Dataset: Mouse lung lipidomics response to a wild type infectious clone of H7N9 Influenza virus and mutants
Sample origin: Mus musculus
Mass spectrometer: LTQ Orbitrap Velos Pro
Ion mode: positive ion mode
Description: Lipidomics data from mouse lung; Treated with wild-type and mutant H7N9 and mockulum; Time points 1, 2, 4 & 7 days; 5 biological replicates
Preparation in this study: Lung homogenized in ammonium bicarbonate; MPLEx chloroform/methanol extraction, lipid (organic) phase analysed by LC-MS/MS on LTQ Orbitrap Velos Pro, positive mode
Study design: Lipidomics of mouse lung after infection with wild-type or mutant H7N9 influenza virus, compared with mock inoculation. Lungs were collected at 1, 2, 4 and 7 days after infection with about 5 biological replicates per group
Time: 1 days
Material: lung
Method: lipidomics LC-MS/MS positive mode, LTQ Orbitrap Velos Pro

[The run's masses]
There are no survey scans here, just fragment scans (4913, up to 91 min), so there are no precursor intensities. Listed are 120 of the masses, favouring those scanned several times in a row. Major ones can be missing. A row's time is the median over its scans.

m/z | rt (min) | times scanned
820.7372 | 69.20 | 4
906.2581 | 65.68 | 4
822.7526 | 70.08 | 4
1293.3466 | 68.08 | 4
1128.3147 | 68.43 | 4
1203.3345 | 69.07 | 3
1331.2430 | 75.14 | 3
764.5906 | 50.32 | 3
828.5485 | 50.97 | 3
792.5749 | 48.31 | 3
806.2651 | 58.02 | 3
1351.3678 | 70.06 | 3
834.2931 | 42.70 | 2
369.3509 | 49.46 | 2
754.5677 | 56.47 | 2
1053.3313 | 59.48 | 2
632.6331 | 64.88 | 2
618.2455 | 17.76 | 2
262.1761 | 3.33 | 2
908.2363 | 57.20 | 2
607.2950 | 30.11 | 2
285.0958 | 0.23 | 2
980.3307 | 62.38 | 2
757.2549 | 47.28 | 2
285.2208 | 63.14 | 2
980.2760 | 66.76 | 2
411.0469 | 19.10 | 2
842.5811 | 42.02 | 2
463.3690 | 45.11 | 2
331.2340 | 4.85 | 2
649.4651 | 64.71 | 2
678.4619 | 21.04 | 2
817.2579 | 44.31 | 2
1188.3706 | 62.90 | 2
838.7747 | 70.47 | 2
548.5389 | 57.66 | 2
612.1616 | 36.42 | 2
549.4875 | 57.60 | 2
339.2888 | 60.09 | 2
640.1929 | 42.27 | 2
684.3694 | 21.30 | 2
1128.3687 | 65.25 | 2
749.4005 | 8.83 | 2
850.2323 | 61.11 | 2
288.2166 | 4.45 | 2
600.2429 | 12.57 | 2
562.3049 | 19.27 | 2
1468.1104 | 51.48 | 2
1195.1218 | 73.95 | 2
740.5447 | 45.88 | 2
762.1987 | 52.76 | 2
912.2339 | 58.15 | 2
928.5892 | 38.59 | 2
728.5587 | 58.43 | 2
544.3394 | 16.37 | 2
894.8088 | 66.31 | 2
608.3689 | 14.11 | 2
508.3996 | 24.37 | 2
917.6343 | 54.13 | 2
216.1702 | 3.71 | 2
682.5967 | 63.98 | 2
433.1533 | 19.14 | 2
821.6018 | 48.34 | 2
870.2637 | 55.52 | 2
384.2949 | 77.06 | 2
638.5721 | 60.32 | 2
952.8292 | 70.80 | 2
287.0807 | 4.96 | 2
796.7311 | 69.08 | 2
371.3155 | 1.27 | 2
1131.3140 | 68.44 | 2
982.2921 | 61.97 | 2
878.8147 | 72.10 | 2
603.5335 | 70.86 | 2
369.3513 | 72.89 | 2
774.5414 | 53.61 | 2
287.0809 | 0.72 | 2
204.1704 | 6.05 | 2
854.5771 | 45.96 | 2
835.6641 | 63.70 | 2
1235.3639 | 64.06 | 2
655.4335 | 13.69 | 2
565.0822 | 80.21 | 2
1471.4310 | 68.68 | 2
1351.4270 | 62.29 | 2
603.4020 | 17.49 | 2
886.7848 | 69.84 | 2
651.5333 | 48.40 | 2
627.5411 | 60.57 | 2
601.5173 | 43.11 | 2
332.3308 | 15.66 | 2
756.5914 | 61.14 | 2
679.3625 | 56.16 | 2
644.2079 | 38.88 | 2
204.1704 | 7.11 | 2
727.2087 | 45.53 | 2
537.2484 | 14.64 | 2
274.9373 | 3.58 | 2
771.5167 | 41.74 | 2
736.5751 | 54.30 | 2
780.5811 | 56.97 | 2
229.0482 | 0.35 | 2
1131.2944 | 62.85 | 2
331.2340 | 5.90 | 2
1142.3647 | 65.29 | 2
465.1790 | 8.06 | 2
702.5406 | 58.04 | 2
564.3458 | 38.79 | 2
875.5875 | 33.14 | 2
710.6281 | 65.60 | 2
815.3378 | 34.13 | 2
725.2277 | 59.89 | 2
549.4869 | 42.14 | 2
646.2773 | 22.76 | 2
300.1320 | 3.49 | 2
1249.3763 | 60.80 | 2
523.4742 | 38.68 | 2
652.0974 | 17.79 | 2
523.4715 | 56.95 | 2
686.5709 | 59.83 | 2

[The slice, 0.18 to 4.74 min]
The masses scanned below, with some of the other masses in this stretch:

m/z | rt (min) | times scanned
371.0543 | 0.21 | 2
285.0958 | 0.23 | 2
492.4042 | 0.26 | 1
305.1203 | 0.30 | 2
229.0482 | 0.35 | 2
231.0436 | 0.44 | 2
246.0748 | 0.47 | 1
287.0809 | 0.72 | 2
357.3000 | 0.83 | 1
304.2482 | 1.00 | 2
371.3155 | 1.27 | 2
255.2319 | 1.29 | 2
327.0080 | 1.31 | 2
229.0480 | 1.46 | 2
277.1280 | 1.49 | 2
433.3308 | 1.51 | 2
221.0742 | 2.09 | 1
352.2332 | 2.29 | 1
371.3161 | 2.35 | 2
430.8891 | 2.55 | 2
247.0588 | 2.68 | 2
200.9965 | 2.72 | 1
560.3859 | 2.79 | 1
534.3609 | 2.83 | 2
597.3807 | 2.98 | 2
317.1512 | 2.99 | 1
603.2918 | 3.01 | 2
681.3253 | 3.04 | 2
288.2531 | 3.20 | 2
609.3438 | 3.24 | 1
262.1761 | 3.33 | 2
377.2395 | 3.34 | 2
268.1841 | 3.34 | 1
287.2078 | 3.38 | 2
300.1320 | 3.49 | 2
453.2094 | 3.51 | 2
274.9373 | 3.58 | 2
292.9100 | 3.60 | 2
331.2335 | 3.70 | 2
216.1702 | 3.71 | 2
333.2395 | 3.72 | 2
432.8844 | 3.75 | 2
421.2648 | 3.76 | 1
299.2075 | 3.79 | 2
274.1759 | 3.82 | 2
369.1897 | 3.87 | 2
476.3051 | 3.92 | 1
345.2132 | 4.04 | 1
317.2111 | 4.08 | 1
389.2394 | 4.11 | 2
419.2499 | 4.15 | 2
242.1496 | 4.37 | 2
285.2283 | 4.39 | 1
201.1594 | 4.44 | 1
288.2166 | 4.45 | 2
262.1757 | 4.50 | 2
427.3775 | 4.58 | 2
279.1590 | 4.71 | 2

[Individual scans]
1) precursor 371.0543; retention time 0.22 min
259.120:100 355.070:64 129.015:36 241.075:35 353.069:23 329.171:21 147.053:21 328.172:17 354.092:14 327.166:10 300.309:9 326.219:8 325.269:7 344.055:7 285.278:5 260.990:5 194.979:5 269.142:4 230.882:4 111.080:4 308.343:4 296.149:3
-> Reads as metal adduct ion. A better scan would help confirm this.

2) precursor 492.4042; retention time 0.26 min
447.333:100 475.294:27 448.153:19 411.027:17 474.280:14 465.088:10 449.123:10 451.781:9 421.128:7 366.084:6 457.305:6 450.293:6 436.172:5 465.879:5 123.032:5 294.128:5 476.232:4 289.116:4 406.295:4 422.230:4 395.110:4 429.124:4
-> Ion formula probably C30H54NO4+.

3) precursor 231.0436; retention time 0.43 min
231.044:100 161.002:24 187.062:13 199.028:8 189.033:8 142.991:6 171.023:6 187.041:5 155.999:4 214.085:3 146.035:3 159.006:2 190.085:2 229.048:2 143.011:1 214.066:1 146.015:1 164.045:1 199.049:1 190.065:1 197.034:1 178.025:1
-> Ion formula probably C8H11N2O4S+. The call may need more than this one scan.
Fragment ions: 231.044 C8H11N2O4S+ (precursor); 189.033 C6H9N2O3S+ (C2H2O lost); 171.023 C6H7N2O2S+ (C2H4O2 lost); 161.002 C4H5N2O3S+ (C4H6O lost); 155.999 C5H4N2O2S+•; 142.991 C4H3N2O2S+ (C4H8O2 lost)

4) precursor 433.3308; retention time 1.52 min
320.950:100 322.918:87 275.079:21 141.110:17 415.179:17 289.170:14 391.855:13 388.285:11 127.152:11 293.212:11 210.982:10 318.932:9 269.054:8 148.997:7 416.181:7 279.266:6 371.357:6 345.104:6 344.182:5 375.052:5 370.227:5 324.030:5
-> Ion formula probably C27H45O4+. Some main peaks are unassigned, so the spectrum may be mixed.

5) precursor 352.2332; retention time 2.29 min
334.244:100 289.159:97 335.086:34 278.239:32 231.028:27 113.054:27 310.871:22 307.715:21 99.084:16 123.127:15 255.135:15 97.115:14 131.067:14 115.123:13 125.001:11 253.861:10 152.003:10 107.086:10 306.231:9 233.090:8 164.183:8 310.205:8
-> By mass alone: 115.123 C6H15N2+, 107.086 C8H11+.

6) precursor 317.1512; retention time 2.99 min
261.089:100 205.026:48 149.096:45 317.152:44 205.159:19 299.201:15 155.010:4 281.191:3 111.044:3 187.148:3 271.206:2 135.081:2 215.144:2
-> Precursor loses C4H8 to 261.089. By mass alone: 149.096 C10H13O+. Tentative formulas, best first: C15H26O5P+, score 0.08.

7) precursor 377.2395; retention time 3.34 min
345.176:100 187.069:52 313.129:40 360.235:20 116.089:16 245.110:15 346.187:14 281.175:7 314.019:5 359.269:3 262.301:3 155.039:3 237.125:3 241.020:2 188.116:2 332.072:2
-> Ion formula probably C16H33N4O6+. A better scan would help confirm this.

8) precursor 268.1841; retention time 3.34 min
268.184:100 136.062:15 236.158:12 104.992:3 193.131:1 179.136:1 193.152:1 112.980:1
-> Precursor loses CH4O to 236.158.

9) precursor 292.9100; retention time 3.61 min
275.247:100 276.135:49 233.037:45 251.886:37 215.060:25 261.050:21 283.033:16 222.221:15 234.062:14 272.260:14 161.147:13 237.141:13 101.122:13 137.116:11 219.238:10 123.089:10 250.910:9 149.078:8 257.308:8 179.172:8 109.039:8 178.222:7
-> Reads as inorganic or metal-containing ion. A better scan would help confirm this.

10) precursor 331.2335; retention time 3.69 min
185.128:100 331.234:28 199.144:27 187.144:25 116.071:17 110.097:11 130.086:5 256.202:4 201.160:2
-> Tentative formulas, best first: C15H31N4O4+, score 0.88. The first would be C15H30N4O4 as [M+H]+. Under C15H31N4O4+: fragment formulas: 256.202 C13H26N3O2+, 199.144 C10H19N2O2+, 187.144 C9H19N2O2+, 185.128 C9H17N2O2+, 130.086 C6H12NO2+, 116.071 C5H10NO2+, 110.097 C7H12N+.

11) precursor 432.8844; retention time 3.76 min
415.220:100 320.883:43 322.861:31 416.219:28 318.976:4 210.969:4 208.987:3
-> Reads as inorganic or metal-containing ion. A better scan would help confirm this.

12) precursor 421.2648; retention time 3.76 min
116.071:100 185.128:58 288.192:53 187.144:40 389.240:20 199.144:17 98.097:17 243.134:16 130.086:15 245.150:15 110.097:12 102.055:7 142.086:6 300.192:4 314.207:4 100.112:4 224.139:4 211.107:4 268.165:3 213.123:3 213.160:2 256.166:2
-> Precursor loses CH4O to 389.240. By mass alone: 142.086 C7H12NO2+, 130.086 C6H12NO2+, 116.071 C5H10NO2+, 110.097 C7H12N+, 102.055 C4H8NO2+, 98.097 C6H12N+. Tentative formulas, best first: C18H37N4O7+, score 0.41.

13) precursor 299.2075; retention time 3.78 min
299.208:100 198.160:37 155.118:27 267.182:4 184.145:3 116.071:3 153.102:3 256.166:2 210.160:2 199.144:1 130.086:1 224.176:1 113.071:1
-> Ion C14H27N4O3+; neutral C14H26N4O3, RDBE 4; structure open.
Fragment ions: 299.208 C14H27N4O3+ (precursor); 267.182 C13H23N4O2+ (CH4O lost); 256.166 C12H22N3O3+ (C2H5N lost); 210.160 C11H20N3O+ (C3H7NO2 lost); 198.160 C10H20N3O+; 184.145 C9H18N3O+; 155.118 C8H15N2O+; 153.102 C8H13N2O+; 116.071 C5H10NO2+

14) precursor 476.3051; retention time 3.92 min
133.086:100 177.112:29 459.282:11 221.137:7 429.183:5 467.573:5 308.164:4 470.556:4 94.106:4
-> [M+NH4]+ of C20H42O11, probably decaethylene glycol, OCCOCCOCCOCCOCCOCCOCCOCCOCCOCCO.
Possible structures for C20H42O11 [M+NH4]+ (probability): decaethylene glycol, OCCOCCOCCOCCOCCOCCOCCOCCOCCOCCO (0.87); none of these (0.13)
Fragment ions: 459.282 C20H43O11+ (NH3 lost); 177.112 C8H17O4+ from *CCOCCOCCOCCO; 133.086 C6H13O3+ from *CCOCCOCCO

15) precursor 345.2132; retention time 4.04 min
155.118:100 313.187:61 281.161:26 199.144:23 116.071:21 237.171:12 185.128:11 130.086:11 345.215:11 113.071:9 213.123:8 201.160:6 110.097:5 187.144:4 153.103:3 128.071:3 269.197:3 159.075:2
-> Precursor loses CH4O to 313.187. By mass alone: 155.118 C8H15N2O+, 130.086 C6H12NO2+, 116.071 C5H10NO2+, 113.071 C5H9N2O+, 110.097 C7H12N+. Tentative formulas, best first: C15H29N4O5+, score 0.27.

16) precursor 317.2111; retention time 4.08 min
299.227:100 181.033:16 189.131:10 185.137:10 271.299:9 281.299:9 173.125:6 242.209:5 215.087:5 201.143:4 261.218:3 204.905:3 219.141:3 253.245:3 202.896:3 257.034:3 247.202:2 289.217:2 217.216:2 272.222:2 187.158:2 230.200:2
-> Ion formula C20H29O3+; adduct and structure open. A better scan would help confirm this. Some main peaks are unassigned, so the spectrum may be mixed.

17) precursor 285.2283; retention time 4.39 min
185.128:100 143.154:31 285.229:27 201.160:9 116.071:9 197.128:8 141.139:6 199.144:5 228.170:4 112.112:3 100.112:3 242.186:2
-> Tentative formulas, best first: C14H29N4O2+, score 0.77. The first would be C14H28N4O2 as [M+H]+. Under C14H29N4O2+: assigned ions: 201.160 C10H21N2O2+, 199.144 C10H19N2O2+, 197.128 C10H17N2O2+, 185.128 C9H17N2O2+, 143.154 C8H19N2+, 141.139 C8H17N2+, 116.071 C5H10NO2+.

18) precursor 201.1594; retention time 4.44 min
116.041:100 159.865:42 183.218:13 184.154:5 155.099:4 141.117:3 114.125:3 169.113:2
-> Ion formula probably C10H21N2O2+. Some main peaks are unassigned, so the spectrum may be mixed.

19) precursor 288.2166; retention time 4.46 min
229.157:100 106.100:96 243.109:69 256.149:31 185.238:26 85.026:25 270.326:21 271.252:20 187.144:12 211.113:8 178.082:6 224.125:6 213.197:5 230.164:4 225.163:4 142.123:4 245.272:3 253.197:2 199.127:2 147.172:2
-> Ion formula probably C15H30NO4+. Some main peaks are unassigned, so the spectrum may be mixed.

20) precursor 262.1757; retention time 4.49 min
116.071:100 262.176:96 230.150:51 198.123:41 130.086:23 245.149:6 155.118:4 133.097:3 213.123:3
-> Likely formula C11H23N3O4 ([M+H]+, ion C11H24N3O4+).
Possible structures for C11H23N3O4 [M+H]+ (probability): COC(=O)NCCCCNCCCNC(=O)OC (in silico) (0.22); none of these (0.78)
Fragment ions: 262.176 C11H24N3O4+ (precursor); 245.149 C11H21N2O4+ (NH3 lost); 230.150 C10H20N3O3+ (CH4O lost); 198.123 C9H16N3O2+; 155.118 C8H15N2O+; 130.086 C6H12NO2+; 116.071 C5H10NO2+

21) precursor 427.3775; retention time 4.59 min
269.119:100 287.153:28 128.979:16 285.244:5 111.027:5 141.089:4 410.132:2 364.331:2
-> Ion formula C26H51O4+; adduct and structure open. A better scan would help confirm this. Some main peaks are unassigned, so the spectrum may be mixed.

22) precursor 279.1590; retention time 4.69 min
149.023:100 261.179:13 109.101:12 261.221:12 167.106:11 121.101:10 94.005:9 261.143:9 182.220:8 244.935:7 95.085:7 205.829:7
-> Likely formula C16H22O4 ([M+H]+, ion C16H23O4+). Class: Benzene and substituted derivatives.
Possible structures for C16H22O4 [M+H]+ (probability): Dibutyl phthalate, CCCCOC(=O)c1ccccc1C(=O)OCCCC (0.09); Diisobutyl phthalate, CC(C)COC(=O)c1ccccc1C(=O)OCC(C)C (0.03); none of these (0.88)
Fragment ions: 167.106 C10H15O2+; 149.023 C8H5O3+; 121.101 C9H13+; 109.101 C8H13+; 95.085 C7H11+

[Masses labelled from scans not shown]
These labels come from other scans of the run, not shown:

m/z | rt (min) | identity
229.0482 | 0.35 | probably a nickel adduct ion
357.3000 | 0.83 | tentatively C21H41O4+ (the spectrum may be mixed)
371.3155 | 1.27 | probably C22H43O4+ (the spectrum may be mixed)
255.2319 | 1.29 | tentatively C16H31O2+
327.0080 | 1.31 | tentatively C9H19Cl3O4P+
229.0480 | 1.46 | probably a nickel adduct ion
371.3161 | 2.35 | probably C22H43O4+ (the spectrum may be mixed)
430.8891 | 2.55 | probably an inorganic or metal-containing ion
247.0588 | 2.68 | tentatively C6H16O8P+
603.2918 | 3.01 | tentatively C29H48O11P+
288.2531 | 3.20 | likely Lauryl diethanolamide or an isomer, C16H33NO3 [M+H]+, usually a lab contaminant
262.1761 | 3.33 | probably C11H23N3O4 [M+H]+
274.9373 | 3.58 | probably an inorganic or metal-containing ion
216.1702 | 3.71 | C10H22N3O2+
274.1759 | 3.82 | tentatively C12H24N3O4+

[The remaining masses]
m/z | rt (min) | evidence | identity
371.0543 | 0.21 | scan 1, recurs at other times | probably a metal adduct ion (perhaps background, or a peak's tail)
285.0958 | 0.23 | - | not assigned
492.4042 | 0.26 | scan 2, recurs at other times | tentatively C30H54NO4+ (perhaps background, or a peak's tail)
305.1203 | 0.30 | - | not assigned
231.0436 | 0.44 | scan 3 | tentatively C8H11N2O4S+
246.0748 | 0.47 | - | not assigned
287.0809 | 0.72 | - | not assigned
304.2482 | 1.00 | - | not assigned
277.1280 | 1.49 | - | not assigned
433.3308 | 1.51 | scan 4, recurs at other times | tentatively C27H45O4+ (the spectrum may be mixed) (perhaps background, or a peak's tail)
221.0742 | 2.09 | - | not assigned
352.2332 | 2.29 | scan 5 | not assigned
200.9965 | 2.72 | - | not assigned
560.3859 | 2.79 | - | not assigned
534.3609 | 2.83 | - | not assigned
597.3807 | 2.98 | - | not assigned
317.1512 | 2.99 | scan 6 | not assigned
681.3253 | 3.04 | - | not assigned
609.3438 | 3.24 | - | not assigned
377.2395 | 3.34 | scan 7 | tentatively C16H33N4O6+
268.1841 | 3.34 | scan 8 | not assigned
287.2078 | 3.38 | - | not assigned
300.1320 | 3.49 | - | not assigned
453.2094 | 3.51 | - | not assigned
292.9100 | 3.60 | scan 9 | probably an inorganic or metal-containing ion
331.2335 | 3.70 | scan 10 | not assigned
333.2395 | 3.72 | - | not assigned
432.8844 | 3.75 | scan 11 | probably an inorganic or metal-containing ion
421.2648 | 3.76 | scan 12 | not assigned
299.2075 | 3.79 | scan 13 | C14H27N4O3+
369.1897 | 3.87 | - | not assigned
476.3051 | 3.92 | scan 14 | likely decaethylene glycol, C20H42O11 [M+NH4]+, usually a lab contaminant
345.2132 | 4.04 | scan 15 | not assigned
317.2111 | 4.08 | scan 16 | probably C20H29O3+ (the spectrum may be mixed)
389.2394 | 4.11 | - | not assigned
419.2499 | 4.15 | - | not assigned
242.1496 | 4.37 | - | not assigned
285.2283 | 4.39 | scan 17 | not assigned
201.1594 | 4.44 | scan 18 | tentatively C10H21N2O2+ (the spectrum may be mixed)
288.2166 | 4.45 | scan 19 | tentatively C15H30NO4+ (the spectrum may be mixed)
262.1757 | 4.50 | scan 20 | probably C11H23N3O4 [M+H]+
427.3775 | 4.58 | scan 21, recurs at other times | probably C26H51O4+ (the spectrum may be mixed) (perhaps background, or a peak's tail)
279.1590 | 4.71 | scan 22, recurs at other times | probably C16H22O4 [M+H]+ (perhaps background, or a peak's tail)